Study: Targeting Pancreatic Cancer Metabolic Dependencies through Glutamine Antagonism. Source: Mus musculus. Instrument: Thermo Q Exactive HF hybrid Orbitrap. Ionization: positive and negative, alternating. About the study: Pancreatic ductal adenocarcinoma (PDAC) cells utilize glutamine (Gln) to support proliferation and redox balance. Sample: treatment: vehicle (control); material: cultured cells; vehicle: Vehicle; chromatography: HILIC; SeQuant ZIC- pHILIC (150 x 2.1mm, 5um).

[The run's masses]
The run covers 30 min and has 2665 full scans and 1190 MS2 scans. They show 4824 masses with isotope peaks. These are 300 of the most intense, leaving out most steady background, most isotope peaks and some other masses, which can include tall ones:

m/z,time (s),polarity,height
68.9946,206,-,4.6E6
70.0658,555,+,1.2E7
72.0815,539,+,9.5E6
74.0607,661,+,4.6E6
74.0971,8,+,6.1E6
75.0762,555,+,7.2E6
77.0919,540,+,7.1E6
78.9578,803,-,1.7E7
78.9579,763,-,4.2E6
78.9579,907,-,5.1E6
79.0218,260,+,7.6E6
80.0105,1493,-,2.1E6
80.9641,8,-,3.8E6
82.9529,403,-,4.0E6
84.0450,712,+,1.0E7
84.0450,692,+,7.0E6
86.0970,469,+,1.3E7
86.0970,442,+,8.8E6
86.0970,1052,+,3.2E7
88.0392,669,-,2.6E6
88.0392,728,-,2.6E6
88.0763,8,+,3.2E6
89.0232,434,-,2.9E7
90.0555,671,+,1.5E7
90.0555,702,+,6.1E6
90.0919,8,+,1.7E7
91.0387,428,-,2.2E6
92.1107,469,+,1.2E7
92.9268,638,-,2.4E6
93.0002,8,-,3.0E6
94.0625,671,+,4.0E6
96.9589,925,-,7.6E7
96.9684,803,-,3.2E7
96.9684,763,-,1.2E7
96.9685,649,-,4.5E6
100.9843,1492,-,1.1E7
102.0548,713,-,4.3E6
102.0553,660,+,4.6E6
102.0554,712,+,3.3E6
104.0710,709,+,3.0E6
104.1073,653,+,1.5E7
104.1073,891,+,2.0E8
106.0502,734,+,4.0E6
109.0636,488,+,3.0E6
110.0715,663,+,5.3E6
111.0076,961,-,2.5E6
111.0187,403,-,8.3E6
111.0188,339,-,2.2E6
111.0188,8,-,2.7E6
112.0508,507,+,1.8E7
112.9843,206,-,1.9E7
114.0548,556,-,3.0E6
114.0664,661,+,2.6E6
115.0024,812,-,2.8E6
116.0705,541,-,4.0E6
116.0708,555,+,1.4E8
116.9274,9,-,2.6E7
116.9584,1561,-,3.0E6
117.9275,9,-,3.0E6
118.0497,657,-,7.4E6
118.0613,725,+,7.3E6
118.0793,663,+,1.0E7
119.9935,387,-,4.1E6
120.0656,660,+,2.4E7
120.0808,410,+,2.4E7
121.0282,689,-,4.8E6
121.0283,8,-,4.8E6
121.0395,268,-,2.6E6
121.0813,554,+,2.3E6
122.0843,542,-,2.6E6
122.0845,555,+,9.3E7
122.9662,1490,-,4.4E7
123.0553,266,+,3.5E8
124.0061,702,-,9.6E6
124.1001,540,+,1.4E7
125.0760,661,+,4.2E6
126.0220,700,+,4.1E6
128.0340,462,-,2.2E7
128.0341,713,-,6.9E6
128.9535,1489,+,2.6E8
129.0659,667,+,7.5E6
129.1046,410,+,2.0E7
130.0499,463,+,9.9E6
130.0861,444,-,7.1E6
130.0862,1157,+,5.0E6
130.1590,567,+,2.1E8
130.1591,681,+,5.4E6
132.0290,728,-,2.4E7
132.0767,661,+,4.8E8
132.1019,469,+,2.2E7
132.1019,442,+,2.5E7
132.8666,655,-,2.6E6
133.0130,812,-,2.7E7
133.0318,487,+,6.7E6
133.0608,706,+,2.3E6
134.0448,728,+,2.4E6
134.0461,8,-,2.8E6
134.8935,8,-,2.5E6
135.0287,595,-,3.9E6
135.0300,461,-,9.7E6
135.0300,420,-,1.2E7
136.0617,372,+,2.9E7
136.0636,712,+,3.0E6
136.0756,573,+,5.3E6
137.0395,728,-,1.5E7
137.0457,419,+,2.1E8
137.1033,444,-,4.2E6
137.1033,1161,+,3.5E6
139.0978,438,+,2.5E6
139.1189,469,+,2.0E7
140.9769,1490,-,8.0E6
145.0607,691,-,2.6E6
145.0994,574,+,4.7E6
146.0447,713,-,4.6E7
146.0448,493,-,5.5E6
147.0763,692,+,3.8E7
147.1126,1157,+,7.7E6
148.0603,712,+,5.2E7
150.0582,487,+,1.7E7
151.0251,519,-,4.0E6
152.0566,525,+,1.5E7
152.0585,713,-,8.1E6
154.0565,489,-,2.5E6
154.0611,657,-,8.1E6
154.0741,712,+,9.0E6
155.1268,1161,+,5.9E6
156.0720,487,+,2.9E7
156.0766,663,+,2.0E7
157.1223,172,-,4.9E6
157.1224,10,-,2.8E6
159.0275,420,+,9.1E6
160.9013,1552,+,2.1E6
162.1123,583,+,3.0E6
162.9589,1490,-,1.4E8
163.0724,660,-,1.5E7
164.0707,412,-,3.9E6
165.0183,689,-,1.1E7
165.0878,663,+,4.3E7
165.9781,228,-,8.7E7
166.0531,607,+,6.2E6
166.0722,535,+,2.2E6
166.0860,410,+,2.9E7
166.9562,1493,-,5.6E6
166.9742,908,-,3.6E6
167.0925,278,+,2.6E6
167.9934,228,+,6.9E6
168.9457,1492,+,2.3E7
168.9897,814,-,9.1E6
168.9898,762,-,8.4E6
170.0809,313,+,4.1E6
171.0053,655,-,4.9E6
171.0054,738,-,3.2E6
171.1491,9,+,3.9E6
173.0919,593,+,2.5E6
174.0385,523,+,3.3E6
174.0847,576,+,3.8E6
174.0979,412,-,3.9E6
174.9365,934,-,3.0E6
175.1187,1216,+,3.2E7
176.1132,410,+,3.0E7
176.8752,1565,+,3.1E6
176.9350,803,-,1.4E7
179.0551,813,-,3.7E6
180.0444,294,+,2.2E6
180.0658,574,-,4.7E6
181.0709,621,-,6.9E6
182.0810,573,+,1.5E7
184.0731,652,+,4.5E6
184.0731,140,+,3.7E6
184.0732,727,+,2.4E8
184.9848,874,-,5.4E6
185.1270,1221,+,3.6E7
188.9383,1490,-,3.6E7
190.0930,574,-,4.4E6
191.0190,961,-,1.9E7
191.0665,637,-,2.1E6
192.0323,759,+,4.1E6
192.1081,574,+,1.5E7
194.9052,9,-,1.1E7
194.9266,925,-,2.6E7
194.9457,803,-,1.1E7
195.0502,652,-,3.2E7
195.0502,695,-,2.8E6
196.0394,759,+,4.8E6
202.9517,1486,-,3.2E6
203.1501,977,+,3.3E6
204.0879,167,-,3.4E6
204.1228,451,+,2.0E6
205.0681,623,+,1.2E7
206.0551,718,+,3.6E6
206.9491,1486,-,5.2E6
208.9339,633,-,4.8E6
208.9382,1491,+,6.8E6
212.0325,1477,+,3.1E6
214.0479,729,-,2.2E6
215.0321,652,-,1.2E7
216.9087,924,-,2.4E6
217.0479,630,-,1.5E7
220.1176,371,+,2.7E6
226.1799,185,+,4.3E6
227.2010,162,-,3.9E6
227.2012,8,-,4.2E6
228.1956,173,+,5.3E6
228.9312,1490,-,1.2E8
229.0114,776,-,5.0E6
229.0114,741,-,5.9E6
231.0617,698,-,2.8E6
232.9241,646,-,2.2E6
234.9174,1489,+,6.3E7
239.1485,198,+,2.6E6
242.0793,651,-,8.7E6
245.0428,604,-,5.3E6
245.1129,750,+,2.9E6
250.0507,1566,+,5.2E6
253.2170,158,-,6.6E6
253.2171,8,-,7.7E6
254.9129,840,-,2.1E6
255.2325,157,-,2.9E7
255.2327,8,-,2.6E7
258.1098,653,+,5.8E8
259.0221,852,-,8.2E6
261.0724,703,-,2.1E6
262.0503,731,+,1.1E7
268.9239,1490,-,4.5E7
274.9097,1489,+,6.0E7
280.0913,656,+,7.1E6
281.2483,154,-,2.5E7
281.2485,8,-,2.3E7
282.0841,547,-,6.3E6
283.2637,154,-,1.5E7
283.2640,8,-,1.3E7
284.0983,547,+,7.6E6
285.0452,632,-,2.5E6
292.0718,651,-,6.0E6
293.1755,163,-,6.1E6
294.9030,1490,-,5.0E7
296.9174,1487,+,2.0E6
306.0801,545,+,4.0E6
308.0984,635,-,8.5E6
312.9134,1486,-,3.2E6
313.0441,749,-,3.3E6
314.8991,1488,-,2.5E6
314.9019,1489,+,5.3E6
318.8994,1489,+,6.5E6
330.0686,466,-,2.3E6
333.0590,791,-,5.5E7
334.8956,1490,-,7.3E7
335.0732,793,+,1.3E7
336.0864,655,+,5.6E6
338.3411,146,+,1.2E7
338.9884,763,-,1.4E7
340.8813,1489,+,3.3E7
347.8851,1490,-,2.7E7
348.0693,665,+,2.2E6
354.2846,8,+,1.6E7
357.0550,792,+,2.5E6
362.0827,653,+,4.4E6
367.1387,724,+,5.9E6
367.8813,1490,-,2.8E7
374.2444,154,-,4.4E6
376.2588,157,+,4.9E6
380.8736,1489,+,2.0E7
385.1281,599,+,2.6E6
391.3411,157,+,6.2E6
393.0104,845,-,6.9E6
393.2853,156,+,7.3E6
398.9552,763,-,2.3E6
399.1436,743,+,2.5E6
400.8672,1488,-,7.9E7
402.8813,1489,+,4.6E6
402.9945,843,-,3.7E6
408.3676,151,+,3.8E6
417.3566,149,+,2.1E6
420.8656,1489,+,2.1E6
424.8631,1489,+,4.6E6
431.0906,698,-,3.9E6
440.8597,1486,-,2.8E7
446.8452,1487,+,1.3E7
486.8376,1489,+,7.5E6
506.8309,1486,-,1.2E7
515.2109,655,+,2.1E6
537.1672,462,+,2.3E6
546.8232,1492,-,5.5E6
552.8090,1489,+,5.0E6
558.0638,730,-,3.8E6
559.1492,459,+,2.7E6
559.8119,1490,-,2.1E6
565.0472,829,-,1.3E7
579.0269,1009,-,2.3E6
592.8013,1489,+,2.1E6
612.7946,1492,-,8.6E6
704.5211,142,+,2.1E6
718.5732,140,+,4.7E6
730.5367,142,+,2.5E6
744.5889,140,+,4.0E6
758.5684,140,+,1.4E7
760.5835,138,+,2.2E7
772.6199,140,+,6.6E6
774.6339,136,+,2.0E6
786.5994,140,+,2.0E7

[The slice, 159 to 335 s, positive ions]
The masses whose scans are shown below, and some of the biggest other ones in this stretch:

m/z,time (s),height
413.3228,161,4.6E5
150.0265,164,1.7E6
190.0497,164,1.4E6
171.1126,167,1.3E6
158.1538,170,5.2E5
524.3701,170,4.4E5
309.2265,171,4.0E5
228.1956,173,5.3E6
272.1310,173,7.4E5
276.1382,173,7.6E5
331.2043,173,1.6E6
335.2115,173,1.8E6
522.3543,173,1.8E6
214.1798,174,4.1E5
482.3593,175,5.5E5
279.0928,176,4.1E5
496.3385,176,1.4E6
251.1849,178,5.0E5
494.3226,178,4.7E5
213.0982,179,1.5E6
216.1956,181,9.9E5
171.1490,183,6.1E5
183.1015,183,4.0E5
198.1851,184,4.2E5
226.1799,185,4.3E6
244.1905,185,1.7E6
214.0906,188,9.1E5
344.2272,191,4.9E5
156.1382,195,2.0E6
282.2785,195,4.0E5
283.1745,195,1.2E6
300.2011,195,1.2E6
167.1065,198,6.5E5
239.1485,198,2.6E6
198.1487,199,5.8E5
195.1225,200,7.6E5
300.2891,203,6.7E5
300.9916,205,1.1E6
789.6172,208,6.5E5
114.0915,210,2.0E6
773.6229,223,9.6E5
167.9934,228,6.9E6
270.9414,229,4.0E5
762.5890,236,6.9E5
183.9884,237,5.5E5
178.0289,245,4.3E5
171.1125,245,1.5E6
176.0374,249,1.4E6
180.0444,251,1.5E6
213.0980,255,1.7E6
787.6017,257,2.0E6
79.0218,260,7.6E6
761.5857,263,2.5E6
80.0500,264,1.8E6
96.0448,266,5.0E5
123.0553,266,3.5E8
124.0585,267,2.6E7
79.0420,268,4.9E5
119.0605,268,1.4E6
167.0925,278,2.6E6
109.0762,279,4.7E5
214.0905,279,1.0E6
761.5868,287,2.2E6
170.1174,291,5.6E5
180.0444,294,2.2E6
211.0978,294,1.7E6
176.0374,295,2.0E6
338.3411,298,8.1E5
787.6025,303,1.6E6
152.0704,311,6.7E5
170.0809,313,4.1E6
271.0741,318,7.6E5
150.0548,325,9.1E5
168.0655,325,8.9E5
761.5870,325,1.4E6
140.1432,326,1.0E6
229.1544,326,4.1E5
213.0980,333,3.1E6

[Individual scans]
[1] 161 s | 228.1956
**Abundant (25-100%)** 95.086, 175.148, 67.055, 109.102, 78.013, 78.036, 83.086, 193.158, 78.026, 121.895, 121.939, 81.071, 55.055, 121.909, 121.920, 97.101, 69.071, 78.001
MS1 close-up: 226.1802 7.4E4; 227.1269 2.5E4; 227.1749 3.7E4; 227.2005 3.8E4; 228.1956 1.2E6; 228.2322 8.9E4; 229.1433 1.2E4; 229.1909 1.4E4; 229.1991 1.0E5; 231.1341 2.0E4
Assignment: Ion formula C13H26NO2+; adduct and structure open.

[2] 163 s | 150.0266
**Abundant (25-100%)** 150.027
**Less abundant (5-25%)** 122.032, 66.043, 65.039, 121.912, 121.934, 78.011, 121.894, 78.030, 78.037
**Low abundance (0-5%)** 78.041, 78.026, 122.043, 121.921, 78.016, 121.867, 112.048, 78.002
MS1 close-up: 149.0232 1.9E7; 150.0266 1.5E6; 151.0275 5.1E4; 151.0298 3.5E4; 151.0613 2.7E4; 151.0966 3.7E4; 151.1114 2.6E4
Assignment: Losses from the precursor: CO to 122.032.

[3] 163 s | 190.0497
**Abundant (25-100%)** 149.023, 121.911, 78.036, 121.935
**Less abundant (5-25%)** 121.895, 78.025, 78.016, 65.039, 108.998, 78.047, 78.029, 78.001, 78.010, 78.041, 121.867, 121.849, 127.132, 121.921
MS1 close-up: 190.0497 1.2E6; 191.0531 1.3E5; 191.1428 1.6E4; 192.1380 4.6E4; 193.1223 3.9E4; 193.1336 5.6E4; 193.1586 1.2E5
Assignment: Ion formula probably C10H8NO3+. The call may need more than this one scan. Much of the strong signal is not assigned to this ion.

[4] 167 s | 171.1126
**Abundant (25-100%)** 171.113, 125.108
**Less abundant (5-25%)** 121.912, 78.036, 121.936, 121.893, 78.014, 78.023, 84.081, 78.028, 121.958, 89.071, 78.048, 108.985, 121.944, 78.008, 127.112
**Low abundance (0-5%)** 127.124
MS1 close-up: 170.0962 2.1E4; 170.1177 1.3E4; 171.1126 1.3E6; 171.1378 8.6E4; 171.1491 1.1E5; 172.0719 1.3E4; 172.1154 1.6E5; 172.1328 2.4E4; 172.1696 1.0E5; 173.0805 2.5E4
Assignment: Likely formula C8H14N2O2 ([M+H]+, ion C8H15N2O2+).

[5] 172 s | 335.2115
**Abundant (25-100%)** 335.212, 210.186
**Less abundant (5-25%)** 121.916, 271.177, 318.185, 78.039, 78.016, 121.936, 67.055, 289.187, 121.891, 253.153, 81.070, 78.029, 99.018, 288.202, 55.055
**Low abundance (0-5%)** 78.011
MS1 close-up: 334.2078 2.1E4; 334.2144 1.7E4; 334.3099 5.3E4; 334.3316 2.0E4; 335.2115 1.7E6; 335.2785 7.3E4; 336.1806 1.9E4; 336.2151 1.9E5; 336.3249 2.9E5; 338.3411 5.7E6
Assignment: Ranked ion formulas (unconfirmed): C22H27N2O+, score 0.77; C14H31N4O3S+, score 0.08. If right, neutral C22H26N2O, [M+H]+. Under C22H27N2O+: fragments: 81.070 C6H9+, 67.055 C5H7+, 55.055 C4H7+.

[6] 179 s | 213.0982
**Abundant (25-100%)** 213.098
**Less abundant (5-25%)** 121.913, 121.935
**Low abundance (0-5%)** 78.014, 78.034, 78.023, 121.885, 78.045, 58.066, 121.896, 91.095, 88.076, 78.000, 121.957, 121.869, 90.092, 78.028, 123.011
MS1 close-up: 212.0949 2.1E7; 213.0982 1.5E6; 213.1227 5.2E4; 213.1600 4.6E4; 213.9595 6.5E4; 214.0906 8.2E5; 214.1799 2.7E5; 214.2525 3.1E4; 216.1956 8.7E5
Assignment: Ion formula C7H18NO4S+; adduct and structure open. What was isolated is the M+1 isotope of that ion.

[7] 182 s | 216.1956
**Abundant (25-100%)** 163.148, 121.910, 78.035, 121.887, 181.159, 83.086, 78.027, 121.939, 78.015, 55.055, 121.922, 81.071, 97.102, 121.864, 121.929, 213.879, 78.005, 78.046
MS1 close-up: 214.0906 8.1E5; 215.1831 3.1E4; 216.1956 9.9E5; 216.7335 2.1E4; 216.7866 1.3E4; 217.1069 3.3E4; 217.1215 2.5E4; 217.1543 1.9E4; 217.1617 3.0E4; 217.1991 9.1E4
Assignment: Ion formula probably C12H26NO2+. Much of the strong signal is not assigned to this ion.

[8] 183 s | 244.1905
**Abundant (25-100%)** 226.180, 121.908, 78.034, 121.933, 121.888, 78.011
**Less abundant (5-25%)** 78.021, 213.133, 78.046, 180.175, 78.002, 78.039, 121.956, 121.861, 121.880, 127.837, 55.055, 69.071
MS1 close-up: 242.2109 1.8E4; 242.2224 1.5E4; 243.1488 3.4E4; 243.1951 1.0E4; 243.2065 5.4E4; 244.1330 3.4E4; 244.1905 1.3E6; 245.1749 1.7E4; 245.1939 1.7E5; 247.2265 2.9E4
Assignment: Ion formula C13H26NO3+; adduct and structure open. Much of the strong signal is not assigned to this ion.

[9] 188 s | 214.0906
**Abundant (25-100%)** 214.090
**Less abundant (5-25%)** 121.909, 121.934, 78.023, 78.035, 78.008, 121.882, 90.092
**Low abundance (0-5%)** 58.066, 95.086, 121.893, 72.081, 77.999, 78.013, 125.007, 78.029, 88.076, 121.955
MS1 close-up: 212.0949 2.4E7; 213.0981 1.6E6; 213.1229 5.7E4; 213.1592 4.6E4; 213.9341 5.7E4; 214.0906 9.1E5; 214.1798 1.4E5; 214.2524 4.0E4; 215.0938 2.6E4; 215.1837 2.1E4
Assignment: Unassigned.

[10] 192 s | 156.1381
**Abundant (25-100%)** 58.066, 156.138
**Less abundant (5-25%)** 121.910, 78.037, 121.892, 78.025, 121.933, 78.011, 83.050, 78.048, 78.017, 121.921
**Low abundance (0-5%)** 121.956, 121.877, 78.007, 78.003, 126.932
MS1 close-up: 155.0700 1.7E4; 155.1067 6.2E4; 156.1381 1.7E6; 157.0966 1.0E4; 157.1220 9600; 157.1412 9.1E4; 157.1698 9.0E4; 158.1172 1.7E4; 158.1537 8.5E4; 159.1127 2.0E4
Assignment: Tentatively Triacetonamine, CC1(C)CC(=O)CC(C)(C)N1 (C9H17NO, [M+H]+). Class: Piperidines.
Structure candidates for C9H17NO [M+H]+, most likely first: 67% Triacetonamine, CC1(C)CC(=O)CC(C)(C)N1; 33% none of these
Fragment ions: 58.066: C3H8N+ (C6H10O lost); 83.050: C5H7O+ (C4H11N lost); 156.138: C9H18NO+ (precursor)

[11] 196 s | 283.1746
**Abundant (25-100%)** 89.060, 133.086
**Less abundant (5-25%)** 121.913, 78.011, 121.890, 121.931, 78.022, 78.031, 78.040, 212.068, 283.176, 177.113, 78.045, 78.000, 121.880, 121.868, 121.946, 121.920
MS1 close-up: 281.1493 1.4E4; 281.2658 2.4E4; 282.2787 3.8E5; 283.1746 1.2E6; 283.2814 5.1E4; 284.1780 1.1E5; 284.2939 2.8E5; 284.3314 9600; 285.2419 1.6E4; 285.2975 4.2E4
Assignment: Tentatively Hexaethylene glycol, OCCOCCOCCOCCOCCOCCO (C12H26O7, [M+H]+). Class: Organooxygen compounds.
Structure candidates for C12H26O7 [M+H]+, most likely first: 58% Hexaethylene glycol, OCCOCCOCCOCCOCCOCCO; 3% COC(COCCOCCOCCOCCO)OC; 39% none of these
Fragment ions: 89.060: C4H9O2+; 133.086: C6H13O3+; 177.113: C8H17O4+; 283.176: C12H27O7+ (precursor)

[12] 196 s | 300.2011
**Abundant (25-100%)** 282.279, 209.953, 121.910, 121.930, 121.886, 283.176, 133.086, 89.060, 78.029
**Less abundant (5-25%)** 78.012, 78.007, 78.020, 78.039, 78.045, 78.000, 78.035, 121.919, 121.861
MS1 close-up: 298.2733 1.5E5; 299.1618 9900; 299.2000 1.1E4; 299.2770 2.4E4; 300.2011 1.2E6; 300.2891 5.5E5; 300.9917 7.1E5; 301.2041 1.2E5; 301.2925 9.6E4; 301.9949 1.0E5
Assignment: Elutes with scan 11, and together they fit one molecule, C12H26O7, as [M+H]+ there and [M+NH4]+ here. That would make the ion C12H30NO7+.

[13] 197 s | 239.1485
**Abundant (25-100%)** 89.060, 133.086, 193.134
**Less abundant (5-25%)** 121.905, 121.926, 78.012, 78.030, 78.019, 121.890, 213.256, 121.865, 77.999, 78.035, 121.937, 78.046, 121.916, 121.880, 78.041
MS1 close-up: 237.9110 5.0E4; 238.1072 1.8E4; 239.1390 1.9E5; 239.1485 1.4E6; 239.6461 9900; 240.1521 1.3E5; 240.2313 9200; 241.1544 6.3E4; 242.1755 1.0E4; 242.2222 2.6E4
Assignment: [M+H]+ of C10H22O6; a weak lead is pentaethylene glycol, OCCOCCOCCOCCOCCO or something close to it. Class: Organooxygen compounds.
Structure candidates for C10H22O6 [M+H]+, most likely first: 47% pentaethylene glycol, OCCOCCOCCOCCOCCO; 53% none of these
Fragment ions: 89.060: C4H9O2+; 133.086: C6H13O3+

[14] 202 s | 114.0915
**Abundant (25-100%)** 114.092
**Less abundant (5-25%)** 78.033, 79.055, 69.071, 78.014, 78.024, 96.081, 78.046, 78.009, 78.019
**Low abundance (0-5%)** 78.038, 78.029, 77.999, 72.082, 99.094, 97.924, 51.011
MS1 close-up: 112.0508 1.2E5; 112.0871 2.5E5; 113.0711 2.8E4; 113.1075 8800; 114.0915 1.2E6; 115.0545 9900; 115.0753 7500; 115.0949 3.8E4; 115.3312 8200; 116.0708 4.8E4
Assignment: Ion formula C6H12NO+; adduct and structure open. This scan alone may not settle the call.

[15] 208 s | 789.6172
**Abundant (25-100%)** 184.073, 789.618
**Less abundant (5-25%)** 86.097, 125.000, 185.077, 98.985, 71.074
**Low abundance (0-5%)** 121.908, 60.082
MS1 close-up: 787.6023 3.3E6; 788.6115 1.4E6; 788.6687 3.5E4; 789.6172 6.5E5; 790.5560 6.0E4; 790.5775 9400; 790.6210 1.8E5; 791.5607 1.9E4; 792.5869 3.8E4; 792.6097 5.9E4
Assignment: [M+H]+ of PC 36:1, C44H86NO8P. What was isolated is the M+1 isotope of that ion.

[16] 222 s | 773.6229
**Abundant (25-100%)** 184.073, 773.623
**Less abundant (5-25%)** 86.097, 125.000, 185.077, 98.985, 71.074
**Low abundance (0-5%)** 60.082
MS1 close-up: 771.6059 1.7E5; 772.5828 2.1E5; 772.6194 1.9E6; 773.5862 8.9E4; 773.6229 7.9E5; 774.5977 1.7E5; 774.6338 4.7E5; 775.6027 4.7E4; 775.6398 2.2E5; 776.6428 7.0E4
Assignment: [M+H]+ of PC O-36:2, C44H86NO7P. What was isolated is the M+1 isotope of that ion.

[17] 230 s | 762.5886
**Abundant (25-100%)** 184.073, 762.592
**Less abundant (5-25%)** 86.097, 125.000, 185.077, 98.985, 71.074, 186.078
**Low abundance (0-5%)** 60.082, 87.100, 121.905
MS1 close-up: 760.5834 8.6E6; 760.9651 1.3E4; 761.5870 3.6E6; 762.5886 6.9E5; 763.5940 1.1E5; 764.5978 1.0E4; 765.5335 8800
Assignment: Ion formula probably C42H83NO8P+. What was isolated is the M+2 isotope of that ion.

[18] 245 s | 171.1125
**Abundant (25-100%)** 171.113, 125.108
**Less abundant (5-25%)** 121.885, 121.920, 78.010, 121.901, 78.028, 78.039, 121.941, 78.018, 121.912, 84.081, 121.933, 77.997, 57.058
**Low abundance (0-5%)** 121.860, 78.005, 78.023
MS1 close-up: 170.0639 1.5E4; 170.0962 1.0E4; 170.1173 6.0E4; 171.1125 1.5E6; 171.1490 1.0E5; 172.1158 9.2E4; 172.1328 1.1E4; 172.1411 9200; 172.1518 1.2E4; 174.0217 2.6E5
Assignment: Likely formula C8H14N2O2 ([M+H]+, ion C8H15N2O2+). Class: Carboxylic acids and derivatives.
Fragment ions: 77.997: C4NO+; 84.081: C5H10N+ (C3H5NO2 lost); 125.108: C7H13N2+ (CH2O2 lost); 171.113: C8H15N2O2+ (precursor)

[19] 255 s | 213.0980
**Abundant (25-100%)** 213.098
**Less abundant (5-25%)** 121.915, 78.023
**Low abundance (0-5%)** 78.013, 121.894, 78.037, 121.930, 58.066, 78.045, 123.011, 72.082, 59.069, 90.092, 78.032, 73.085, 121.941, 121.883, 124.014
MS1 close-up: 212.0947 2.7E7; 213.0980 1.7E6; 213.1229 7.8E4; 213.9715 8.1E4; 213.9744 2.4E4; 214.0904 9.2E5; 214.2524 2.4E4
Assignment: Ion formula C7H18NO4S+; adduct and structure open. What was isolated is the M+1 isotope of that ion.

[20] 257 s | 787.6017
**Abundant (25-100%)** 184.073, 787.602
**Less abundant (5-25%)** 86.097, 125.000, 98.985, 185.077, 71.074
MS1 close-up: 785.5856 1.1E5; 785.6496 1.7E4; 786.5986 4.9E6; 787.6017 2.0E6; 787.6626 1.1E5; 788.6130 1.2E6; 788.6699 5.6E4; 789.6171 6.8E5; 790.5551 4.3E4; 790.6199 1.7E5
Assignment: Ion formula C44H85NO8P+; adduct and structure open. Class: Glycerophospholipids. What was isolated is the M+1 isotope of that ion.

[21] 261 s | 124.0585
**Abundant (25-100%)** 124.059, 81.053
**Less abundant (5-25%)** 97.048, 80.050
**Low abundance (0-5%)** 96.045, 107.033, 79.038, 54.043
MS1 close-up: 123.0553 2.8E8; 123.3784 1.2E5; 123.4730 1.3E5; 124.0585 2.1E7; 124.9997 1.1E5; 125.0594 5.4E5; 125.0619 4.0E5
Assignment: Losses from the precursor: HCN to 97.048, HNCO to 81.053.

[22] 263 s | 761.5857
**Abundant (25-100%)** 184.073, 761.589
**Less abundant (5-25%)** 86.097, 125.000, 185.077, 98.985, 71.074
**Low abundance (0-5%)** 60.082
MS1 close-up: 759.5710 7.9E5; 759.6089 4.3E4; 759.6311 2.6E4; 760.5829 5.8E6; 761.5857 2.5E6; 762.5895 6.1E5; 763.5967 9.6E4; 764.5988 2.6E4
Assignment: Ion formula C42H83NO8P+; adduct and structure open. Class: Glycerophospholipids. What was isolated is the M+1 isotope of that ion.

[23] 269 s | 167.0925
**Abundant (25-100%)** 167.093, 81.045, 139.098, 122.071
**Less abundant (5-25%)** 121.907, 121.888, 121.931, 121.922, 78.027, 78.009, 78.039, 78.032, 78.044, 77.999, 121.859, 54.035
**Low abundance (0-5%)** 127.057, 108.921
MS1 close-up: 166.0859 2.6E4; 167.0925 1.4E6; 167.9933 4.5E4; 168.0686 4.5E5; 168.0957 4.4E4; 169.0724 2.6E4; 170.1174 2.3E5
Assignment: Ion formula probably C7H11N4O+.
Structure candidates for C7H10N4O [M+H]+, most likely first: 34% 4-amino-5-formamidomethyl-2-methylpyrimidine, Cc1ncc(CNC=O)c(N)n1; 3% Cc1cnc(CNC=O)nc1N (in silico); 63% none of these
Fragment ions: 54.035: C3H4N+; 78.009: C3N3+ (C4H11NO lost); 81.045: C4H5N2+ (C3H6N2O lost); 122.071: C6H8N3+ (CH3NO lost); 139.098: C6H11N4+ (CO lost); 167.093: C7H11N4O+ (precursor)

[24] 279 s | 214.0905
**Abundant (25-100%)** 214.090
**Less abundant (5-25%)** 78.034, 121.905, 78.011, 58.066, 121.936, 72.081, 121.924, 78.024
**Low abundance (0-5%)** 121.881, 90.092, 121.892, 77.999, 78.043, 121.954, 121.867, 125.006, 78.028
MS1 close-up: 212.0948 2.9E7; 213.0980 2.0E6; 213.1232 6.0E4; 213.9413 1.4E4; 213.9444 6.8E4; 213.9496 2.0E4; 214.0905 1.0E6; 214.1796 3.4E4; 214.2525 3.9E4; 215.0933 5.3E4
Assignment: No annotation.

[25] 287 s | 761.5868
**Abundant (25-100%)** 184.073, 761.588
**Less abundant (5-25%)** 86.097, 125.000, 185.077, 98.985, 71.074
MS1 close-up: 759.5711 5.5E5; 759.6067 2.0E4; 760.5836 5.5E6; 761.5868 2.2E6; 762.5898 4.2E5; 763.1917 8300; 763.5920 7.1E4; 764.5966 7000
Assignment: Ion formula C42H83NO8P+; adduct and structure open. Class: Glycerophospholipids. What was isolated is the M+1 isotope of that ion.

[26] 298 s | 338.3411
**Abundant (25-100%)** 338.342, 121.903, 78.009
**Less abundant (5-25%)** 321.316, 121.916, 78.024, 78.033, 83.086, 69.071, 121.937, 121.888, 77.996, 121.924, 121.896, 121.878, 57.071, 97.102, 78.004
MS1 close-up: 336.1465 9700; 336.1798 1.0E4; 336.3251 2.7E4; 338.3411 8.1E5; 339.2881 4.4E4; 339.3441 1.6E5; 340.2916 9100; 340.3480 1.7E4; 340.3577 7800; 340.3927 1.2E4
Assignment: Ion formula probably C22H44NO+.

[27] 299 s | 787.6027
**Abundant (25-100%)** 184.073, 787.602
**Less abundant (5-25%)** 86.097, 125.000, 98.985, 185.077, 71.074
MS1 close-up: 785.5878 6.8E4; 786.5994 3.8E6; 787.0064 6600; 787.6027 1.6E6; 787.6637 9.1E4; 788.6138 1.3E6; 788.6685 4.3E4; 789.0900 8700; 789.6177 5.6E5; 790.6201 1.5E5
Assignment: Ion formula C44H85NO8P+; adduct and structure open. Class: Glycerophospholipids. What was isolated is the M+1 isotope of that ion.

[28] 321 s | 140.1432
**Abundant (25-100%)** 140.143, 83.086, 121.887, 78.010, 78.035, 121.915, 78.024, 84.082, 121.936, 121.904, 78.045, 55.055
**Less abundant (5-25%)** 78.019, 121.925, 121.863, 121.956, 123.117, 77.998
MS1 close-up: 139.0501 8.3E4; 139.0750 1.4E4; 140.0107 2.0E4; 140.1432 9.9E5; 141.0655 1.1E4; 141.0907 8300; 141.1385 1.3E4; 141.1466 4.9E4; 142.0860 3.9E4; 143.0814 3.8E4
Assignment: Ion formula probably C9H18N+. Much of the strong signal is not assigned to this ion.

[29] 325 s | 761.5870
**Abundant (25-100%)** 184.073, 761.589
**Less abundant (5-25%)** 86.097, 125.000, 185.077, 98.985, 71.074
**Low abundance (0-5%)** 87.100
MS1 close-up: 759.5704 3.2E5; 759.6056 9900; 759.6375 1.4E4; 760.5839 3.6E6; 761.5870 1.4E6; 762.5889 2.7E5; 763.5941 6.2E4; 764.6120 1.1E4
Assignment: Ion formula C42H83NO8P+; adduct and structure open. Class: Glycerophospholipids. What was isolated is the M+1 isotope of that ion.

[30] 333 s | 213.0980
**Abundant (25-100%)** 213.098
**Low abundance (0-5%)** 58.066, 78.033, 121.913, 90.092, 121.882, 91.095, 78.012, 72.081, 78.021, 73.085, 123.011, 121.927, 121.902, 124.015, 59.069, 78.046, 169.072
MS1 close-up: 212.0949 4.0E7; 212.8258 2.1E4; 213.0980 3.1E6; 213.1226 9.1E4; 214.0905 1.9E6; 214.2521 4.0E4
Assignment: Ion formula C7H18NO4S+; adduct and structure open. What was isolated is the M+1 isotope of that ion.

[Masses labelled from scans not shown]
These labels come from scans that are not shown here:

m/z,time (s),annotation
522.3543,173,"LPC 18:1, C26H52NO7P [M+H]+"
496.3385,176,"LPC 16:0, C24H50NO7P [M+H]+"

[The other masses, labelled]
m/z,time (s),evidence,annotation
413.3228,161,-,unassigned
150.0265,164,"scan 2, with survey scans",probably an isotope peak of 149.0232
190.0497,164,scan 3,tentatively C10H8NO3+ (the spectrum may be mixed)
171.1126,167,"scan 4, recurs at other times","probably C8H14N2O2 [M+H]+ (perhaps background, or a peak's tail)"
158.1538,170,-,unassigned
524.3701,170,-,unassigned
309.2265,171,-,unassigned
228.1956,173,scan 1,probably C13H26NO2+
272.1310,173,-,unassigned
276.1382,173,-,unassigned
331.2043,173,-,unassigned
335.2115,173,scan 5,unassigned
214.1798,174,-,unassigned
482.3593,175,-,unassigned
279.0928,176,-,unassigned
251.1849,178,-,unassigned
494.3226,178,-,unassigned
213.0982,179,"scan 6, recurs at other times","perhaps an isotope peak of C7H18NO4S+ (perhaps background, or a peak's tail)"
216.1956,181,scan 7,tentatively C12H26NO2+ (the spectrum may be mixed)
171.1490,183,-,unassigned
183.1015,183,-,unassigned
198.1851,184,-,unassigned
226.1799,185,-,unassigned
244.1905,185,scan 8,probably C13H26NO3+ (the spectrum may be mixed)
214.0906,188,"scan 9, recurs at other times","unassigned (perhaps background, or a peak's tail)"
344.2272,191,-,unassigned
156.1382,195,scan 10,"tentatively Triacetonamine, C9H17NO [M+H]+, usually a lab contaminant"
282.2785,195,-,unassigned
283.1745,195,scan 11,"tentatively Hexaethylene glycol, C12H26O7 [M+H]+, usually a lab contaminant"
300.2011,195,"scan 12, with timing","probably [M+NH4]+ of the molecule that gives 283.1745 (tentatively Hexaethylene glycol), usually a lab contaminant"
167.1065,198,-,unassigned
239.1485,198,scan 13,"tentatively pentaethylene glycol or an isomer, C10H22O6 [M+H]+, usually a lab contaminant"
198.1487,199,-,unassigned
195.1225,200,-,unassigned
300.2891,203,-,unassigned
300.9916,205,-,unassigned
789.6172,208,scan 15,perhaps an isotope peak of C44H87NO8P+
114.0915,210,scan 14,probably C6H12NO+
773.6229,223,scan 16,perhaps an isotope peak of C44H87NO7P+
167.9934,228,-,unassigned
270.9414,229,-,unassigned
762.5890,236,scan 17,perhaps an isotope peak of C42H83NO8P+
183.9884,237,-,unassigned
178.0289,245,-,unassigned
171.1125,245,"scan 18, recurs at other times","probably C8H14N2O2 [M+H]+ (perhaps background, or a peak's tail)"
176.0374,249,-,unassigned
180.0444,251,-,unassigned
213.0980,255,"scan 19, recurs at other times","perhaps an isotope peak of C7H18NO4S+ (perhaps background, or a peak's tail)"
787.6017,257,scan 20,perhaps an isotope peak of C44H85NO8P+
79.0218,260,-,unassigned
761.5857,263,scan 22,perhaps an isotope peak of C42H83NO8P+
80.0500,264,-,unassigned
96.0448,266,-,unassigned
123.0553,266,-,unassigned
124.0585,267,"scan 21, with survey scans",probably an isotope peak of 123.0553
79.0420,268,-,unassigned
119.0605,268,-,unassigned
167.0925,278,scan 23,tentatively C7H11N4O+
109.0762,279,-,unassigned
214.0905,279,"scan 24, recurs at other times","unassigned (perhaps background, or a peak's tail)"
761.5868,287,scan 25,perhaps an isotope peak of C42H83NO8P+
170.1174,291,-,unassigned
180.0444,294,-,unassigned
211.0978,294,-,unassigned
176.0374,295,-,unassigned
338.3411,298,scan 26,tentatively C22H44NO+
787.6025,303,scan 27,perhaps an isotope peak of C44H85NO8P+
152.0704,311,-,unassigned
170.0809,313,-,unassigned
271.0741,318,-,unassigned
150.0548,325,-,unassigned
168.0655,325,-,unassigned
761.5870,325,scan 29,perhaps an isotope peak of C42H83NO8P+
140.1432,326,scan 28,tentatively C9H18N+ (the spectrum may be mixed)
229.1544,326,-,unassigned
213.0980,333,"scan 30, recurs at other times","perhaps an isotope peak of C7H18NO4S+ (perhaps background, or a peak's tail)"

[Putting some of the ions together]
- At 195 s, 2 masses probably come from one molecule, tentatively Hexaethylene glycol (C12H26O7), usually a lab contaminant: 283.1745 [M+H]+ and 300.2011 [M+NH4]+.